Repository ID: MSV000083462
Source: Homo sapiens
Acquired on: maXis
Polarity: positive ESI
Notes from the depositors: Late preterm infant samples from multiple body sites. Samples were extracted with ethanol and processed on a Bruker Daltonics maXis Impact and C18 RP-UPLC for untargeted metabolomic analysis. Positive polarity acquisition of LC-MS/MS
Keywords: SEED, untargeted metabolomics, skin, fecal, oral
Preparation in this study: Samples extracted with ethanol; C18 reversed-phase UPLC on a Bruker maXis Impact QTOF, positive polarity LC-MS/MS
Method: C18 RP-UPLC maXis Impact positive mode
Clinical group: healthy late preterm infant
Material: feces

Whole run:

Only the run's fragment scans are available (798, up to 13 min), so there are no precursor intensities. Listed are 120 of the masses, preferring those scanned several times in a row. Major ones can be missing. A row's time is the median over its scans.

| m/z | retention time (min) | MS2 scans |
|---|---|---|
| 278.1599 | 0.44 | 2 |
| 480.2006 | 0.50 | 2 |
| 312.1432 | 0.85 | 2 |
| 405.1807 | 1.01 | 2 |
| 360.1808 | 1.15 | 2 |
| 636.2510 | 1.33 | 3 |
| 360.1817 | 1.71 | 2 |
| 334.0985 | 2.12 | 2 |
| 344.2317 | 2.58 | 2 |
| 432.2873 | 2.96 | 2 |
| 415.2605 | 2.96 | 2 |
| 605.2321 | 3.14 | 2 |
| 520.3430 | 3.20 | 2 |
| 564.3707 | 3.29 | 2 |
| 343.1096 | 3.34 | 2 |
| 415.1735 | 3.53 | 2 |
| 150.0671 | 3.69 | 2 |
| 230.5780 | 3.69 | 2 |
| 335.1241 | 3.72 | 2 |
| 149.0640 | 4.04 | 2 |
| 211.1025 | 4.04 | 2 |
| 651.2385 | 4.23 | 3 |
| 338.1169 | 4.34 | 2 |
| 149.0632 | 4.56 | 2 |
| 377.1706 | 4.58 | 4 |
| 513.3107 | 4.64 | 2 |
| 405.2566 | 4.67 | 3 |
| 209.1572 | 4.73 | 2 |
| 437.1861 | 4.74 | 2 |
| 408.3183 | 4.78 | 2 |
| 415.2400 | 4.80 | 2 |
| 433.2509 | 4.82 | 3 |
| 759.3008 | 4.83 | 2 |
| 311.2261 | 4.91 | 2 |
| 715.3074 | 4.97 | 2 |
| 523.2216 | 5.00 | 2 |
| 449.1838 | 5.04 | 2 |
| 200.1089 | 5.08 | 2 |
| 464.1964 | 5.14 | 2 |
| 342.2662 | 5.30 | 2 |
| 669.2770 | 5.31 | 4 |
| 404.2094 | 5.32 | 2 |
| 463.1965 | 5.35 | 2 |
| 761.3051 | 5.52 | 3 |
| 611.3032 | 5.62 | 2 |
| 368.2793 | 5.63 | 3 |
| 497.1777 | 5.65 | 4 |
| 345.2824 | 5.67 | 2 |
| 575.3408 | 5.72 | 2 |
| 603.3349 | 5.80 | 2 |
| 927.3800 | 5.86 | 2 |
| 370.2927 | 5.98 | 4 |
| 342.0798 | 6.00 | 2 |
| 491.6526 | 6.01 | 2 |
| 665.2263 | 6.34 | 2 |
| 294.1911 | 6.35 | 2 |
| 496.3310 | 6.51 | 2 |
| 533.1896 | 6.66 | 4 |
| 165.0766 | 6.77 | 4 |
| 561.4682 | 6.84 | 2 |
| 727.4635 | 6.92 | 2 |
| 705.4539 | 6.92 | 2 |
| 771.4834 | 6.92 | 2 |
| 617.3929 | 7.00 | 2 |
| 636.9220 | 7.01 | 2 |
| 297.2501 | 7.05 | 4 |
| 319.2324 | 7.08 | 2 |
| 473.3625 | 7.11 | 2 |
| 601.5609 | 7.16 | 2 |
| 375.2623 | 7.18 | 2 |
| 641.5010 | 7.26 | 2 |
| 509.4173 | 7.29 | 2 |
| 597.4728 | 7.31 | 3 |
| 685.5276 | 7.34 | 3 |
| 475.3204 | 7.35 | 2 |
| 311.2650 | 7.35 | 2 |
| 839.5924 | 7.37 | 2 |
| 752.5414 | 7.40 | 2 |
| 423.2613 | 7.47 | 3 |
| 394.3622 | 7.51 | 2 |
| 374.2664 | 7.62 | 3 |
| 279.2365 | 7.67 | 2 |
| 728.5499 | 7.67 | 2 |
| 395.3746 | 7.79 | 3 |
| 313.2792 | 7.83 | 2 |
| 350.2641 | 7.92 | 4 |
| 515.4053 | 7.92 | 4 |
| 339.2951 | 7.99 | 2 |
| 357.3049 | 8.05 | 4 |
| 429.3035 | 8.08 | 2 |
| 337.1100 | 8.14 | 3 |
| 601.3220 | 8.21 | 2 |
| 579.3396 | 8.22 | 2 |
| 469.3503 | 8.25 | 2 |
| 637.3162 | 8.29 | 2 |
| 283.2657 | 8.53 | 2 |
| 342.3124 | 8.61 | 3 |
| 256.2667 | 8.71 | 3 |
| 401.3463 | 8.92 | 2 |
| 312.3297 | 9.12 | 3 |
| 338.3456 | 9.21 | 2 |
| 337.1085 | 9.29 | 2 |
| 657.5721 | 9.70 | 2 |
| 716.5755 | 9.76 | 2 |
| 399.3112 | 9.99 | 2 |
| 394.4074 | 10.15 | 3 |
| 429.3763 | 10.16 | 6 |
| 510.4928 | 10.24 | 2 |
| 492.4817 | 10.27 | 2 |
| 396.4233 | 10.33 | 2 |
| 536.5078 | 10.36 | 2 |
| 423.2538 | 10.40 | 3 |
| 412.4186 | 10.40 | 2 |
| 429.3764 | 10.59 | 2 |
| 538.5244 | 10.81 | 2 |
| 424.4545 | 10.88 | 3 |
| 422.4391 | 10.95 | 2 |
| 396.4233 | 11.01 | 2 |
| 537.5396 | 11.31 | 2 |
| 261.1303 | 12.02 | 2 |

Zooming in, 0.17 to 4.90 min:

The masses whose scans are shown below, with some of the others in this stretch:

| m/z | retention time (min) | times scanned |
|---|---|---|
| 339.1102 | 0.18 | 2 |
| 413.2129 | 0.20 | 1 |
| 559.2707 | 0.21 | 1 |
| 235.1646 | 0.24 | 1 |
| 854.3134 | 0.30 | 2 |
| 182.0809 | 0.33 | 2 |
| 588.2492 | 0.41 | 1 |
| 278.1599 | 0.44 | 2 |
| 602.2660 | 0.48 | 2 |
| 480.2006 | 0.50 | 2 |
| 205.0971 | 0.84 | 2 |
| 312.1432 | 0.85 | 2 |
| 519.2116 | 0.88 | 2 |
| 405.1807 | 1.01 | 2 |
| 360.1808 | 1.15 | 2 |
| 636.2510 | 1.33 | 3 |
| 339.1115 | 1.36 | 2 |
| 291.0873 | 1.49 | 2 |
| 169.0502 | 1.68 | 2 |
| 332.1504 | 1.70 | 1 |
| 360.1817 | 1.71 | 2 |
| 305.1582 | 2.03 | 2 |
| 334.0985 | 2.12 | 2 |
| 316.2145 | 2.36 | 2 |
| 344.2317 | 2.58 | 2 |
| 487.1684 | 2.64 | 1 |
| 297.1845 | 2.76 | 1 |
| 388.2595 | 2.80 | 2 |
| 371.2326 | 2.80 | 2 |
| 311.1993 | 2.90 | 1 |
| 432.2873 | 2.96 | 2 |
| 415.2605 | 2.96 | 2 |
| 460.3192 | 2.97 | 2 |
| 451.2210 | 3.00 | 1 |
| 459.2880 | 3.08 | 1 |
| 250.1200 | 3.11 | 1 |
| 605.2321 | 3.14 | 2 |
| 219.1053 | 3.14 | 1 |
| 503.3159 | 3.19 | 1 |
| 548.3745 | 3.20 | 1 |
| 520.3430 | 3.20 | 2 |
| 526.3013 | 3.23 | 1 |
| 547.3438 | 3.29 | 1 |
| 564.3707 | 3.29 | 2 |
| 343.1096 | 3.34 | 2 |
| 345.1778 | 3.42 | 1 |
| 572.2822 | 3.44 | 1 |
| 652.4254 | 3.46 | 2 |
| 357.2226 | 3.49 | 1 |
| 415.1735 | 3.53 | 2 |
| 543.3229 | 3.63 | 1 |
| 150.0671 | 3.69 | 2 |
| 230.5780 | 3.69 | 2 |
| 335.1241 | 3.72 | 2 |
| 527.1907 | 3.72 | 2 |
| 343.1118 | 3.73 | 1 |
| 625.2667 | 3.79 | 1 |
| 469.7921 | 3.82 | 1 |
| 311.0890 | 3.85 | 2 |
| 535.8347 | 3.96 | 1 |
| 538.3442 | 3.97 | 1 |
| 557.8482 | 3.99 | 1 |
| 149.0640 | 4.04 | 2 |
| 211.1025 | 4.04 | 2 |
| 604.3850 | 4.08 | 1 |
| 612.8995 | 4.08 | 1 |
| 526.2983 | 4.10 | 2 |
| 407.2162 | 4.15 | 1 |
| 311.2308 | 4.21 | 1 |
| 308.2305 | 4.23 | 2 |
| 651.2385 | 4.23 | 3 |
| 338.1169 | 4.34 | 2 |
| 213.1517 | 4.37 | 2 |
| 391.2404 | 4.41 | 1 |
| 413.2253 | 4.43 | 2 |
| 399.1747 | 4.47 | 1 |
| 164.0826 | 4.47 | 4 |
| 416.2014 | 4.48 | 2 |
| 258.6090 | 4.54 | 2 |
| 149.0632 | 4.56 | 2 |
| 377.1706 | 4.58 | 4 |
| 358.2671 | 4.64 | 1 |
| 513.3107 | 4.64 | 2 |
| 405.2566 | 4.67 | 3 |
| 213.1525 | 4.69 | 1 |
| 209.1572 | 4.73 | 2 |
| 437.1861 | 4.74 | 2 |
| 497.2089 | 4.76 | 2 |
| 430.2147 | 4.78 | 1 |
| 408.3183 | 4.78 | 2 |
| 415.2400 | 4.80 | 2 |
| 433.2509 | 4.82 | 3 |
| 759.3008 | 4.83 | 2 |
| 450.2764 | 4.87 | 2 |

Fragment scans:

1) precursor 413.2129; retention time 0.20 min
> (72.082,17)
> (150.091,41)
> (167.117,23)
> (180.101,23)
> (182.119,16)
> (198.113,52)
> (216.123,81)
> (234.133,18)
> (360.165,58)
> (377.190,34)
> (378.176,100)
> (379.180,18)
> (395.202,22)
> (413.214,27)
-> Neutral losses: H2O to 395.202, H2O + NH3 to 378.176, 2 H2O to 377.190. Fragments with one fitting formula: 72.082 C4H10N+. Tentative formulas, best first: C20H33N2O5S+, score 0.37; C23H29N2O5+, score 0.11.

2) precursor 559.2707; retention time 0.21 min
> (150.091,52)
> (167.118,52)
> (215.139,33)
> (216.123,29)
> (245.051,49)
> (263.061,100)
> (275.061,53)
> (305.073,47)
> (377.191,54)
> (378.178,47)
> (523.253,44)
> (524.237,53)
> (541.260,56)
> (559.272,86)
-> Neutral losses: H2O to 541.260, H2O + NH3 to 524.237, 2 H2O to 523.253. Tentative formulas, best first: C29H39N2O9+, score 0.21.

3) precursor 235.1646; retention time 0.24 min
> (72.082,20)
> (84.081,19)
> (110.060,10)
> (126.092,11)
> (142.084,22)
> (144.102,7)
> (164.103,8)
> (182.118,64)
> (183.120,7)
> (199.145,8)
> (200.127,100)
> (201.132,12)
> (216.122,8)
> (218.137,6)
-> Ion C10H23N2O4+, likely [M+H]+ of C10H22N2O4; structure open.
Possible structures for C10H22N2O4 [M+H]+ (probability):
  CC1OC(O)C(NCCCCN)C(O)C1O (in silico) 8%
  CC(O)C(O)C(O)C(C=O)NCCCCN (in silico) 3%
  none of these 89%
Assigned peaks:
  m/z 200.127 C10H18NO3+
  m/z 199.145 C10H19N2O2+
  m/z 182.118 C10H16NO2+
  m/z 144.102 C7H14NO2+
  m/z 126.092 C7H12NO+
  m/z 110.060 C6H8NO+
  m/z 84.081 C5H10N+
  m/z 72.082 C4H10N+

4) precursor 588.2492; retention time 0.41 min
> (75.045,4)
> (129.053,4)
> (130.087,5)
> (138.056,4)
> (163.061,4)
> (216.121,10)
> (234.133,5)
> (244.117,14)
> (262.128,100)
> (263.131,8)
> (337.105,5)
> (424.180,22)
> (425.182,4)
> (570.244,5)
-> Ion C23H42NO16+, likely [M+H]+ of C23H41NO16; structure open.
Assigned peaks:
  m/z 570.244 C23H40NO15+
  m/z 424.180 C17H30NO11+
  m/z 262.128 C11H20NO6+
  m/z 244.117 C18H14N+
  m/z 234.133 C10H20NO5+
  m/z 130.087 C6H12NO2+
  m/z 75.045 C3H7O2+

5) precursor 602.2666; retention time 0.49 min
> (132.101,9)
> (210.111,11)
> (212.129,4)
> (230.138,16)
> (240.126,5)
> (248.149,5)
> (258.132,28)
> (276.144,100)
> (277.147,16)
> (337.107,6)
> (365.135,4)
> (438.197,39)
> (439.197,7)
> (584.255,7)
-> Ion C24H44NO16+, likely [M+H]+ of C24H43NO16; structure open.
Assigned peaks:
  m/z 584.255 C24H42NO15+
  m/z 439.197 C22H31O9+
  m/z 438.197 C18H32NO11+
  m/z 276.144 C12H22NO6+
  m/z 258.132 C19H16N+
  m/z 248.149 C11H22NO5+
  m/z 240.126 C12H18NO4+
  m/z 230.138 C11H20NO4+
  m/z 212.129 C11H18NO3+
  m/z 132.101 C6H14NO2+

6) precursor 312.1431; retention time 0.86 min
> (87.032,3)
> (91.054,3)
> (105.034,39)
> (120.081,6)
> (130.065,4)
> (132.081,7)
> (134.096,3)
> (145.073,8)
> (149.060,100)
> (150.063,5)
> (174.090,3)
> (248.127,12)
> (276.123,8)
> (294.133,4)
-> Ion formula C15H22NO6+; adduct and structure open.
Assigned peaks:
  m/z 294.133 C15H20NO5+
  m/z 276.123 C15H18NO4+
  m/z 149.060 C9H9O2+
  m/z 132.081 C9H10N+
  m/z 120.081 C8H10N+
  m/z 105.034 C7H5O+

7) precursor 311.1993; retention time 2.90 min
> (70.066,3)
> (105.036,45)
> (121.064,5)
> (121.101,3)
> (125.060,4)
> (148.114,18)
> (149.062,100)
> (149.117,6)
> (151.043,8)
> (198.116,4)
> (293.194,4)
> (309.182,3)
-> Ion formula probably C16H27N2O4+.
Assigned peaks:
  m/z 198.116 C10H16NO3+
  m/z 149.062 C9H9O2+
  m/z 148.114 C10H14N+
  m/z 121.064 C8H9O+
  m/z 105.036 C7H5O+

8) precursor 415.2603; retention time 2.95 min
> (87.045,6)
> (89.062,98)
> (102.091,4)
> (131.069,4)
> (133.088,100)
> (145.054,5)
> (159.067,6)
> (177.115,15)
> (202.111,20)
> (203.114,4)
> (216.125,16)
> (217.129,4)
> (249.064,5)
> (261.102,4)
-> Likely Nonaethylene glycol, OCCOCCOCCOCCOCCOCCOCCOCCOCCO (C18H38O10, [M+H]+). Likely class: Organooxygen compounds.
Possible structures for C18H38O10 [M+H]+ (probability):
  Nonaethylene glycol, OCCOCCOCCOCCOCCOCCOCCOCCOCCO 84%
  none of these 16%
Assigned peaks:
  m/z 177.115 C8H17O4+ (piece *CCOCCOCCOCCO)
  m/z 159.067 C7H11O4+
  m/z 133.088 C6H13O3+ (piece *CCOCCOCCO)
  m/z 89.062 C4H9O2+ (piece *CCOCCO)
  m/z 87.045 C4H7O2+

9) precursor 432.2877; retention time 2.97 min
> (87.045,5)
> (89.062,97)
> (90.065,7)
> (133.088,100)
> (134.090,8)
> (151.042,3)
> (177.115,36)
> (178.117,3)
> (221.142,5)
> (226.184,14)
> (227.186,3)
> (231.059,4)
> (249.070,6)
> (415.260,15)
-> Appears at about the same time as scan 8, and the two masses fit one molecule, C18H38O10, as [M+H]+ there and [M+NH4]+ here. Likely Nonaethylene glycol, OCCOCCOCCOCCOCCOCCOCCOCCOCCO (C18H38O10, [M+NH4]+).
Possible structures for C18H38O10 [M+NH4]+ (probability):
  Nonaethylene glycol, OCCOCCOCCOCCOCCOCCOCCOCCOCCO 86%
  none of these 14%
Assigned peaks:
  m/z 415.260 C18H39O10+
  m/z 226.184 C13H24NO2+
  m/z 221.142 C10H21O5+ (piece *CCOCCOCCOCCOCCO)
  m/z 177.115 C8H17O4+ (piece *CCOCCOCCOCCO)
  m/z 133.088 C6H13O3+ (piece *CCOCCOCCO)
  m/z 89.062 C4H9O2+ (piece *CCOCCO)
  m/z 87.045 C4H7O2+

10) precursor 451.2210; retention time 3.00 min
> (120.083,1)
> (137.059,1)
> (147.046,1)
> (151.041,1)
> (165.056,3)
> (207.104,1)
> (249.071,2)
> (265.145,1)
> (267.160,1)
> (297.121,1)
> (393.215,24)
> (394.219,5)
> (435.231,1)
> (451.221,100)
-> Ion formula probably C24H32N2NaO5+.
Possible structures for C24H32N2O5 [M+Na]+ (probability):
  Bedoradrine, CN(C)C(=O)COc1ccc2c(c1)CC(NCC(O)c1ccc(O)c(CCO)c1)CC2 10%
  none of these 90%
Assigned peaks:
  m/z 451.221 precursor
  m/z 393.215 C22H30N2NaO3+
  m/z 297.121 C15H18N2NaO3+
  m/z 207.104 C12H15O3+
  m/z 165.056 C9H9O3+
  m/z 151.041 C8H7O3+
  m/z 147.046 C9H7O2+
  m/z 120.083 C8H10N+

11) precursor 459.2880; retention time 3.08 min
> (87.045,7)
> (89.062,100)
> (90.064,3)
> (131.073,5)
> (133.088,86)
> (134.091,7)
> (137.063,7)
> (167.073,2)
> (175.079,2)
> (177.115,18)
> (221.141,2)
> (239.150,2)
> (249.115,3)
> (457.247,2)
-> Likely decaethylene glycol, OCCOCCOCCOCCOCCOCCOCCOCCOCCOCCO (C20H42O11, [M+H]+). Likely class: Organooxygen compounds.
Possible structures for C20H42O11 [M+H]+ (probability):
  decaethylene glycol, OCCOCCOCCOCCOCCOCCOCCOCCOCCOCCO 87%
  none of these 13%
Assigned peaks:
  m/z 177.115 C8H17O4+ (piece *CCOCCOCCOCCO)
  m/z 137.063 C8H9O2+
  m/z 133.088 C6H13O3+ (piece *CCOCCOCCO)
  m/z 131.073 C6H11O3+
  m/z 89.062 C4H9O2+ (piece *CCOCCO)
  m/z 87.045 C4H7O2+

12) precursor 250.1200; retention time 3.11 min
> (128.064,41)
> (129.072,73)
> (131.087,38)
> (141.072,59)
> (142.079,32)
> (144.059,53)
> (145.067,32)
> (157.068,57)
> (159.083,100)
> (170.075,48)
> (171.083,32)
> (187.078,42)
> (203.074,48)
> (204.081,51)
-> Ion formula probably C14H17O4+. The selected precursor is its M+1 isotope peak.

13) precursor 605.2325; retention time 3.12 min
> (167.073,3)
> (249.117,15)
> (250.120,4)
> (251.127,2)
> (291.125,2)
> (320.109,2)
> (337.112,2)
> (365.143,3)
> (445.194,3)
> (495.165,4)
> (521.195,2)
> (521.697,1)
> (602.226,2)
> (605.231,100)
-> Likely Lyoniresinol 9'-glucoside, COc1cc(C2c3c(cc(OC)c(O)c3OC)CC(CO)C2COC2OC(CO)C(O)C(O)C2O)cc(OC)c1O or a close isomer (C28H38O13, [M+Na]+).
Possible structures for C28H38O13 [M+Na]+ (probability):
  Lyoniresinol 9'-glucoside, COc1cc(C2c3c(cc(OC)c(O)c3OC)CC(CO)C2COC2OC(CO)C(O)C(O)C2O)cc(OC)c1O 45%
  Lyoniresinol 9-glucoside, COc1cc(C2c3c(cc(OC)c(O)c3OC)CC(COC3OC(CO)C(O)C(O)C3O)C2CO)cc(OC)c1O 12%
  COc1cc(C2c3c(cc(OC)c(OC)c3O)CC(CO)C2COC2OC(CO)C(O)C(O)C2O)cc(OC)c1O 10%
  COc1cc(C2c3cc(OC)c(OC4OC(CO)C(O)C(O)C4O)c(OC)c3CC(CO)C2CO)cc(OC)c1O 7%
  COc1cc(C2c3cc(OC)c(O)c(OC)c3CC(CO)C2COC2OC(CO)C(O)C(O)C2O)cc(OC)c1O 7%
  none of these 19%
Assigned peaks:
  m/z 605.231 precursor
  m/z 249.117 C14H17O4+
  m/z 167.073 C9H11O3+

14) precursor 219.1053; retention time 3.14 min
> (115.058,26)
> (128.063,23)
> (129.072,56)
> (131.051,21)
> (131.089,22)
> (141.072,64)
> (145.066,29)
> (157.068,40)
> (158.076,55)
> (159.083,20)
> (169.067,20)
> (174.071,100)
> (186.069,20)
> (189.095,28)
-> Ion formula C13H15O3+; adduct and structure open.
Assigned peaks:
  m/z 169.067 C12H9O+
  m/z 159.083 C11H11O+
  m/z 145.066 C10H9O+
  m/z 141.072 C11H9+
  m/z 131.051 C9H7O+
  m/z 129.072 C10H9+

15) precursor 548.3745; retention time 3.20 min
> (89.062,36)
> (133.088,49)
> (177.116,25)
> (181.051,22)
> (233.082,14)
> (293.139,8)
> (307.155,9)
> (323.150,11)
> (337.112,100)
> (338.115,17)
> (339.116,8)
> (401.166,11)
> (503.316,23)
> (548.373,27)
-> Ion formula probably C24H54NO12+. A better scan would help confirm this.

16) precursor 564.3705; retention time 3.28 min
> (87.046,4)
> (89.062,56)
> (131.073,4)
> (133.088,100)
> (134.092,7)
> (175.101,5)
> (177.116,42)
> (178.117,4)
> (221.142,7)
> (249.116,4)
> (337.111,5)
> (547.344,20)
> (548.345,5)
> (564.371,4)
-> Neutral losses: NH3 to 547.344. Fragments with one fitting formula: 89.062 C4H9O2+. Commonly read as 89.062 (polyethylene glycol unit), though other structures fit. Tentative formulas, best first: C30H50N3O7+, score 0.18.

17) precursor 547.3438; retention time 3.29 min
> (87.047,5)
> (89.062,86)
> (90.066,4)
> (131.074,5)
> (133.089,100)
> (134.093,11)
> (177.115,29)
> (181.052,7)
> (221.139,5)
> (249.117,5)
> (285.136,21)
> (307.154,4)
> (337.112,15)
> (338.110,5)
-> Likely dodecaethylene glycol, OCCOCCOCCOCCOCCOCCOCCOCCOCCOCCOCCOCCO (C24H50O13, [M+H]+).
Possible structures for C24H50O13 [M+H]+ (probability):
  dodecaethylene glycol, OCCOCCOCCOCCOCCOCCOCCOCCOCCOCCOCCOCCO 77%
  none of these 23%
Assigned peaks:
  m/z 285.136 C14H21O6+
  m/z 221.139 C10H21O5+ (piece *CCOCCOCCOCCOCCO)
  m/z 181.052 C9H9O4+
  m/z 177.115 C8H17O4+ (piece *CCOCCOCCOCCO)
  m/z 133.089 C6H13O3+ (piece *CCOCCOCCO)
  m/z 89.062 C4H9O2+ (piece *CCOCCO)

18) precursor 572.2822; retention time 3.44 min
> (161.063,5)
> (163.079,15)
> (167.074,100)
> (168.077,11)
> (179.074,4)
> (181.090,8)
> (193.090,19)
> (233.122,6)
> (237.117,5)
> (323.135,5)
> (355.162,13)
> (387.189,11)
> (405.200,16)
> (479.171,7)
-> Ion formula C27H42NO12+; adduct and structure open.
Assigned peaks:
  m/z 405.200 C15H33O12+
  m/z 387.189 C15H31O11+
  m/z 355.162 C14H27O10+
  m/z 323.135 C13H23O9+

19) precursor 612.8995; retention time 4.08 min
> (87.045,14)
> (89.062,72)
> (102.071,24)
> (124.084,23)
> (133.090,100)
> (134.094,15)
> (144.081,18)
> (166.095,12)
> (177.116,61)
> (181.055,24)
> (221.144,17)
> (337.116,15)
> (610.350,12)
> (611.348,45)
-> Fragments with one fitting formula: 89.062 C4H9O2+, 87.045 C4H7O2+. Commonly read as 89.062 (polyethylene glycol unit), though other structures fit.

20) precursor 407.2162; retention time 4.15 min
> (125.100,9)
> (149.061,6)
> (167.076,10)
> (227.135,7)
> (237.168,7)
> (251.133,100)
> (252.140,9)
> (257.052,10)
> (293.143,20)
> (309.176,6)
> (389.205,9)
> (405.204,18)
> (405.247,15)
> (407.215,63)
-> Tentative formulas, best first: C22H29F2N2O3+, score 0.82. Top candidate: [M+H]+ of C22H28F2N2O3. Assuming C22H29F2N2O3+: assigned ions: 389.205 C22H27F2N2O2+, 227.135 C12H17F2N2+.

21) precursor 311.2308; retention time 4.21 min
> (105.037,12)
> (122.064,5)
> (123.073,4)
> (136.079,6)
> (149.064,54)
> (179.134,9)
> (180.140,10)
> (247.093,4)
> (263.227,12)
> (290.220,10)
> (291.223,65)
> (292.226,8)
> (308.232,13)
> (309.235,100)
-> Neutral losses: HF to 291.223, CH4S to 263.227.

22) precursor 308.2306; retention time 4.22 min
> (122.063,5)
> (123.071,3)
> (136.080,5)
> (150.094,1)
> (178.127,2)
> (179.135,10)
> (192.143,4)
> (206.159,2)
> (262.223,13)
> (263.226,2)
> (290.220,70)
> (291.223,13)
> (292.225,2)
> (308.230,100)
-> Neutral losses: H2O to 290.220, CH2O2 to 262.223.

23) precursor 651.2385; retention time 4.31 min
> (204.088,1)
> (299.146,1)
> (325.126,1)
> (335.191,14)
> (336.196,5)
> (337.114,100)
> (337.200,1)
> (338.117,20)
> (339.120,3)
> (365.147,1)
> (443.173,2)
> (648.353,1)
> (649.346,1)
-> Tentative formulas, best first: C31H39O15+, score 0.13.

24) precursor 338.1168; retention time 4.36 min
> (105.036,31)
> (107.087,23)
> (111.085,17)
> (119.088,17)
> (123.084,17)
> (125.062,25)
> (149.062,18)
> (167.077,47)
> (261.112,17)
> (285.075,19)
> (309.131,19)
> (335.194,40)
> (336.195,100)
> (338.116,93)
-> Fragments with one fitting formula: 125.062 C7H9O2+, 107.087 C8H11+.

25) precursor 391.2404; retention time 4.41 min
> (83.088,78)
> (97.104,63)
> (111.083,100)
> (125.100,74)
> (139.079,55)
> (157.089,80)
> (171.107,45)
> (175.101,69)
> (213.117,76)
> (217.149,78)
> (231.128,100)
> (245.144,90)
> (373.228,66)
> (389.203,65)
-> Neutral losses: H2O to 373.228.

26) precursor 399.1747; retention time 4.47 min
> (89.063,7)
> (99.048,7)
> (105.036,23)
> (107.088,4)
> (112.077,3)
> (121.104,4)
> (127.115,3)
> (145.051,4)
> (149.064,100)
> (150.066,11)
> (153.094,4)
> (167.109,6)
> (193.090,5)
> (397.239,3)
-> Tentative formulas, best first: C22H24FN2O4+, score 0.13.

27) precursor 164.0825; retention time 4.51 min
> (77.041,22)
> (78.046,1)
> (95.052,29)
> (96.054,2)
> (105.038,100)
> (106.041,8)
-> Ion formula probably C8H10N3O+. Some main peaks are unassigned, so the spectrum may be mixed.

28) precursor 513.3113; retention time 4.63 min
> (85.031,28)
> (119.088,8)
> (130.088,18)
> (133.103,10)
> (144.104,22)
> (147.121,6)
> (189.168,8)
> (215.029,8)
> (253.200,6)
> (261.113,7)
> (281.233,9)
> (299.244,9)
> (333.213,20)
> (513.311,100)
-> Fragments with one fitting formula: 85.031 C4H5O2+.

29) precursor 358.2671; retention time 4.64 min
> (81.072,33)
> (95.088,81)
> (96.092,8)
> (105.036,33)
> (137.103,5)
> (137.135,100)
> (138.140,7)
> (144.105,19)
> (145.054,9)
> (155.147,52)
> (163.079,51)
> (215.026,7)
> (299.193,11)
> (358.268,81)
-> Neutral losses: C3H9N to 299.193. Fragments with one fitting formula: 95.088 C7H11+, 81.072 C6H9+.

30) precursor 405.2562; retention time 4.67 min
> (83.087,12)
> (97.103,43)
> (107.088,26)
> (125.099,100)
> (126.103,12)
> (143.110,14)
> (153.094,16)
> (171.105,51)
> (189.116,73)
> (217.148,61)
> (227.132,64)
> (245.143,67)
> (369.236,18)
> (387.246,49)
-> Ion formula probably C20H37O8+.
Assigned peaks:
  m/z 245.143 C12H21O5+
  m/z 227.132 C12H19O4+
  m/z 189.116 C9H17O4+
  m/z 171.105 C9H15O3+
  m/z 125.099 C8H13O+
  m/z 107.088 C8H11+
  m/z 97.103 C7H13+
  m/z 83.087 C6H11+

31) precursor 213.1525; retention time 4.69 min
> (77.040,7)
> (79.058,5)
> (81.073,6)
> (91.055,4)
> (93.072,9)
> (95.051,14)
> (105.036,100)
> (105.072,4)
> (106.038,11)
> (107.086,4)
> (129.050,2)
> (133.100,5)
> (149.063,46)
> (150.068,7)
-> Ion formula probably C12H21O3+. A better scan would help confirm this.
Assigned peaks:
  m/z 133.100 C10H13+
  m/z 105.036 C7H5O+
  m/z 95.051 C6H7O+
  m/z 93.072 C7H9+
  m/z 77.040 C6H5+

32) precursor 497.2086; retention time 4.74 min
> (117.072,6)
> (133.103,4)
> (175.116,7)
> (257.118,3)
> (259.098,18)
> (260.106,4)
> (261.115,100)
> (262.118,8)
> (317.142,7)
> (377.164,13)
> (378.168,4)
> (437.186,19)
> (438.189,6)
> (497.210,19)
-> Ion formula probably C22H34NaO11+. A better scan would help confirm this.
Assigned peaks:
  m/z 317.142 C16H22NaO5+
  m/z 117.072 C9H9+

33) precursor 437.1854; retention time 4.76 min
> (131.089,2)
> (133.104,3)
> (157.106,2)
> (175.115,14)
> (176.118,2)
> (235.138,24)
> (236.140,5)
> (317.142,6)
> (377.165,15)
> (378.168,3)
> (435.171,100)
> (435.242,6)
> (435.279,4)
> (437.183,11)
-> Ion formula probably C20H30NaO9+. A better scan would help confirm this. Some main peaks are unassigned, so the spectrum may be mixed.

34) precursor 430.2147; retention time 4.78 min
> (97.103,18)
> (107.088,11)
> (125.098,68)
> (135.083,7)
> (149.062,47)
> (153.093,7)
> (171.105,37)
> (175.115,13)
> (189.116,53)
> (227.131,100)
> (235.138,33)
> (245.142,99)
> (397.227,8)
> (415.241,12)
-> Ion formula probably C20H32NO9+. Likely class: Benzene and substituted derivatives. A better scan would help confirm this.
Assigned peaks:
  m/z 227.131 C12H19O4+
  m/z 153.093 C9H13O2+
  m/z 149.062 C9H9O2+
  m/z 135.083 C9H11O+
  m/z 125.098 C8H13O+
  m/z 107.088 C8H11+
  m/z 97.103 C7H13+

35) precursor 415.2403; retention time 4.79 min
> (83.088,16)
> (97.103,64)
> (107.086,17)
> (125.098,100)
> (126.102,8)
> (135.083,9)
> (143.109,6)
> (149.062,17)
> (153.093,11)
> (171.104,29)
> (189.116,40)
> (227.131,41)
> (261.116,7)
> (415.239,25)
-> Ion formula probably C21H35O8+.
Assigned peaks:
  m/z 415.239 precursor
  m/z 227.131 C12H19O4+
  m/z 189.116 C9H17O4+
  m/z 171.104 C9H15O3+
  m/z 153.093 C9H13O2+
  m/z 149.062 C9H9O2+
  m/z 143.109 C8H15O2+
  m/z 125.098 C8H13O+
  m/z 107.086 C8H11+
  m/z 97.103 C7H13+
  m/z 83.088 C6H11+

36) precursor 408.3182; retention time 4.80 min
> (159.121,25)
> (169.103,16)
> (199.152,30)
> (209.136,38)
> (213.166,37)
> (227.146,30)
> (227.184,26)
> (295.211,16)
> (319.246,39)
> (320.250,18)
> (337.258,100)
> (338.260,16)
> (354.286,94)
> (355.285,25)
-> Neutral losses: 3 H2O to 354.286.

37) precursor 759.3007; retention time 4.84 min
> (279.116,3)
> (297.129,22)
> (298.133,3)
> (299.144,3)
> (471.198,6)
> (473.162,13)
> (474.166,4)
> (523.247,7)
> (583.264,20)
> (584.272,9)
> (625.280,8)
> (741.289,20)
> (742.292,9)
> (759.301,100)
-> Ion formula probably C39H43N4O12+. A better scan would help confirm this.
Assigned peaks:
  m/z 759.301 precursor
  m/z 741.289 C39H41N4O11+
  m/z 584.272 C35H38NO7+

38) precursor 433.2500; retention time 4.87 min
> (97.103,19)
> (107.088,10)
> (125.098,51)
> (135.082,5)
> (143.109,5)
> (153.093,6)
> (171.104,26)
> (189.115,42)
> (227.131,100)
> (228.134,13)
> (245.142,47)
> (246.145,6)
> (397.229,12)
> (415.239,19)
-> Reads as magnesium adduct ion (MgC18H39N3O5S+).

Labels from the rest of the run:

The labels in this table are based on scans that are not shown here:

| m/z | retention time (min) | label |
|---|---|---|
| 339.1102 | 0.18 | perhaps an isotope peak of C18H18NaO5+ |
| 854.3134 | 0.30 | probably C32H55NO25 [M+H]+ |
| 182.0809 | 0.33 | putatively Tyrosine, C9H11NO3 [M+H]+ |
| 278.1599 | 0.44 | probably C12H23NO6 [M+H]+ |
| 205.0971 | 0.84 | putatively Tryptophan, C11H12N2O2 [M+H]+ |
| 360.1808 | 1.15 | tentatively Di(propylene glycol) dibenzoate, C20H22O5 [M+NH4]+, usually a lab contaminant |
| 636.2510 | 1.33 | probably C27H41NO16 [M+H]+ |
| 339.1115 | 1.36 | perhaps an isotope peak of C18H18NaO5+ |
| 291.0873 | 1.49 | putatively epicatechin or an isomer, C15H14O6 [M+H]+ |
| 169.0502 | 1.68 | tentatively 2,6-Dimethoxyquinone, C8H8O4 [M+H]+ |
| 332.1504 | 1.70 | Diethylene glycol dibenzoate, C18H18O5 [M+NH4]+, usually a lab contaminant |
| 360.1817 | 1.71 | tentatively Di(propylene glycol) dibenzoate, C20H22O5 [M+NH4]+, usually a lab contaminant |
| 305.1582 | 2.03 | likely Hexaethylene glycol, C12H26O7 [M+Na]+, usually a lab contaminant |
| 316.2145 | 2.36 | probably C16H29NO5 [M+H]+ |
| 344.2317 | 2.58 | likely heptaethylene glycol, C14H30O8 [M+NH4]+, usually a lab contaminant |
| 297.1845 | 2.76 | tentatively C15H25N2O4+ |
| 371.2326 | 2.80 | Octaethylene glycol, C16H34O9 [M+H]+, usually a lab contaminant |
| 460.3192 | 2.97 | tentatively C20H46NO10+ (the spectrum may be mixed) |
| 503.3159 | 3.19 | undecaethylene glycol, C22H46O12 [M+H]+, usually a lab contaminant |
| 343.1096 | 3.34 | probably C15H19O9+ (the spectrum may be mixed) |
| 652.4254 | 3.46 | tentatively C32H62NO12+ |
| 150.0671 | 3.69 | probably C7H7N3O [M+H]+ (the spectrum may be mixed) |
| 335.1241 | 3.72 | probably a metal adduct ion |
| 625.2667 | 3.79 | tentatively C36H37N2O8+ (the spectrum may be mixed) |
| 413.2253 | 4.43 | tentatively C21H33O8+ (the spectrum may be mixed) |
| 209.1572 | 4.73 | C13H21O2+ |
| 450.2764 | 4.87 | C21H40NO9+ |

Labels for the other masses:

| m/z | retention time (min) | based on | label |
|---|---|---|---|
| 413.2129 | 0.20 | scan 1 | unknown |
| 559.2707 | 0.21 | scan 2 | unknown |
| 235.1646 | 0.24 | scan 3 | probably C10H22N2O4 [M+H]+ |
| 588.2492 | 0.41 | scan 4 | probably C23H41NO16 [M+H]+ |
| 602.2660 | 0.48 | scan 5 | probably C24H43NO16 [M+H]+ |
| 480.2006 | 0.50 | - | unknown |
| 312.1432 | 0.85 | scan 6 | C15H22NO6+ |
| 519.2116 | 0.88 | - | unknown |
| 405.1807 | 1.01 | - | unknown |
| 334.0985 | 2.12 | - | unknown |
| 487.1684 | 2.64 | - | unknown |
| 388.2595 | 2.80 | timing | probably [M+NH4]+ of the molecule that gives 371.2326 (Octaethylene glycol), usually a lab contaminant |
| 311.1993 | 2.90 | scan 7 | tentatively C16H27N2O4+ |
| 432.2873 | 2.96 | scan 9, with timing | probably [M+NH4]+ of the molecule that gives 415.2605 (likely Nonaethylene glycol), usually a lab contaminant |
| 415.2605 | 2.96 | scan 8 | likely Nonaethylene glycol, C18H38O10 [M+H]+, usually a lab contaminant |
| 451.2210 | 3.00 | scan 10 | tentatively C24H32N2NaO5+ |
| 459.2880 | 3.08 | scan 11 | likely decaethylene glycol, C20H42O11 [M+H]+, usually a lab contaminant |
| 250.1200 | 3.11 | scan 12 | perhaps an isotope peak of C14H17O4+ |
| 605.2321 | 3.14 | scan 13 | likely Lyoniresinol 9'-glucoside or an isomer, C28H38O13 [M+Na]+ |
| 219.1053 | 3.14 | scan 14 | C13H15O3+ |
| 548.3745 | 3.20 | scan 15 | tentatively C24H54NO12+ |
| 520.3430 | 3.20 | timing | probably [M+NH4]+ of the molecule that gives 503.3159 (undecaethylene glycol), usually a lab contaminant |
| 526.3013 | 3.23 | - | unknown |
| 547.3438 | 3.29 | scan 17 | likely dodecaethylene glycol, C24H50O13 [M+H]+, usually a lab contaminant |
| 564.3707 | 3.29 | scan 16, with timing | probably [M+NH4]+ of the molecule that gives 547.3438 (likely dodecaethylene glycol), usually a lab contaminant |
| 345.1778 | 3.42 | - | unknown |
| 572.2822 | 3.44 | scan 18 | C27H42NO12+ |
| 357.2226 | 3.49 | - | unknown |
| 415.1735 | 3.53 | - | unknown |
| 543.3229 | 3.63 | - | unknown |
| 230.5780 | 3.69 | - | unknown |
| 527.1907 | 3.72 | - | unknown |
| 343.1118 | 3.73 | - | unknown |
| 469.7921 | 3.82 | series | likely an ethoxylated polymer, in a series with steps of C2H4O |
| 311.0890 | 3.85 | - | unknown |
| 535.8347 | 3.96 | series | likely an ethoxylated polymer, in a series with steps of C2H4O |
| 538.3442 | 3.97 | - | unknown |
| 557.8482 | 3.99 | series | likely an ethoxylated polymer, in a series with steps of C2H4O |
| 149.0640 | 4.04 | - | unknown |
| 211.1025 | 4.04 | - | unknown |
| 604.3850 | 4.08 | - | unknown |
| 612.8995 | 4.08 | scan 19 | unknown |
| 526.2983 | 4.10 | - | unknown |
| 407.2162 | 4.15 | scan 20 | unknown |
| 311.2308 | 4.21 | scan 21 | unknown |
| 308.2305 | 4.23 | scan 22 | unknown |
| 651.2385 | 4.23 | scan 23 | unknown |
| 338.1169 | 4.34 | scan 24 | unknown |
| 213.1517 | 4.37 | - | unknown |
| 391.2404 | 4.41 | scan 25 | unknown |
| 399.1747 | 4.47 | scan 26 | unknown |
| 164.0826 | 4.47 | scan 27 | tentatively C8H10N3O+ (the spectrum may be mixed) |
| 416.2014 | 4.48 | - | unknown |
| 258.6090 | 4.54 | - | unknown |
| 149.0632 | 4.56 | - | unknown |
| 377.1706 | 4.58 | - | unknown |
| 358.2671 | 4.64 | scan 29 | unknown |
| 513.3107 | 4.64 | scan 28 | unknown |
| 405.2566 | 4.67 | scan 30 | tentatively C20H37O8+ |
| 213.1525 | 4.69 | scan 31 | tentatively C12H21O3+ |
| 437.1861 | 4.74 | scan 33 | tentatively C20H30NaO9+ (the spectrum may be mixed) |
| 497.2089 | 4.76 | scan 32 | tentatively C22H34NaO11+ |
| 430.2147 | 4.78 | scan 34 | tentatively C20H32NO9+ |
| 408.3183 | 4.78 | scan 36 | unknown |
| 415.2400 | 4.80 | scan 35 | tentatively C21H35O8+ |
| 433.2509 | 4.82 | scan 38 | probably a magnesium adduct ion |
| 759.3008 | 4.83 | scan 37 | tentatively C39H43N4O12+ |

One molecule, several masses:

- At 2.80 min, 2 masses probably come from one molecule, Octaethylene glycol (C16H34O9), usually a lab contaminant: 371.2326 [M+H]+ and 388.2595 [M+NH4]+.
- At 2.96 min, 2 masses probably come from one molecule, likely Nonaethylene glycol (C18H38O10), usually a lab contaminant: 415.2605 [M+H]+ and 432.2873 [M+NH4]+.
- At 3.19 min, 2 masses probably come from one molecule, undecaethylene glycol (C22H46O12), usually a lab contaminant: 503.3159 [M+H]+ and 520.3430 [M+NH4]+.
- At 3.29 min, 2 masses probably come from one molecule, likely dodecaethylene glycol (C24H50O13), usually a lab contaminant: 547.3438 [M+H]+ and 564.3707 [M+NH4]+.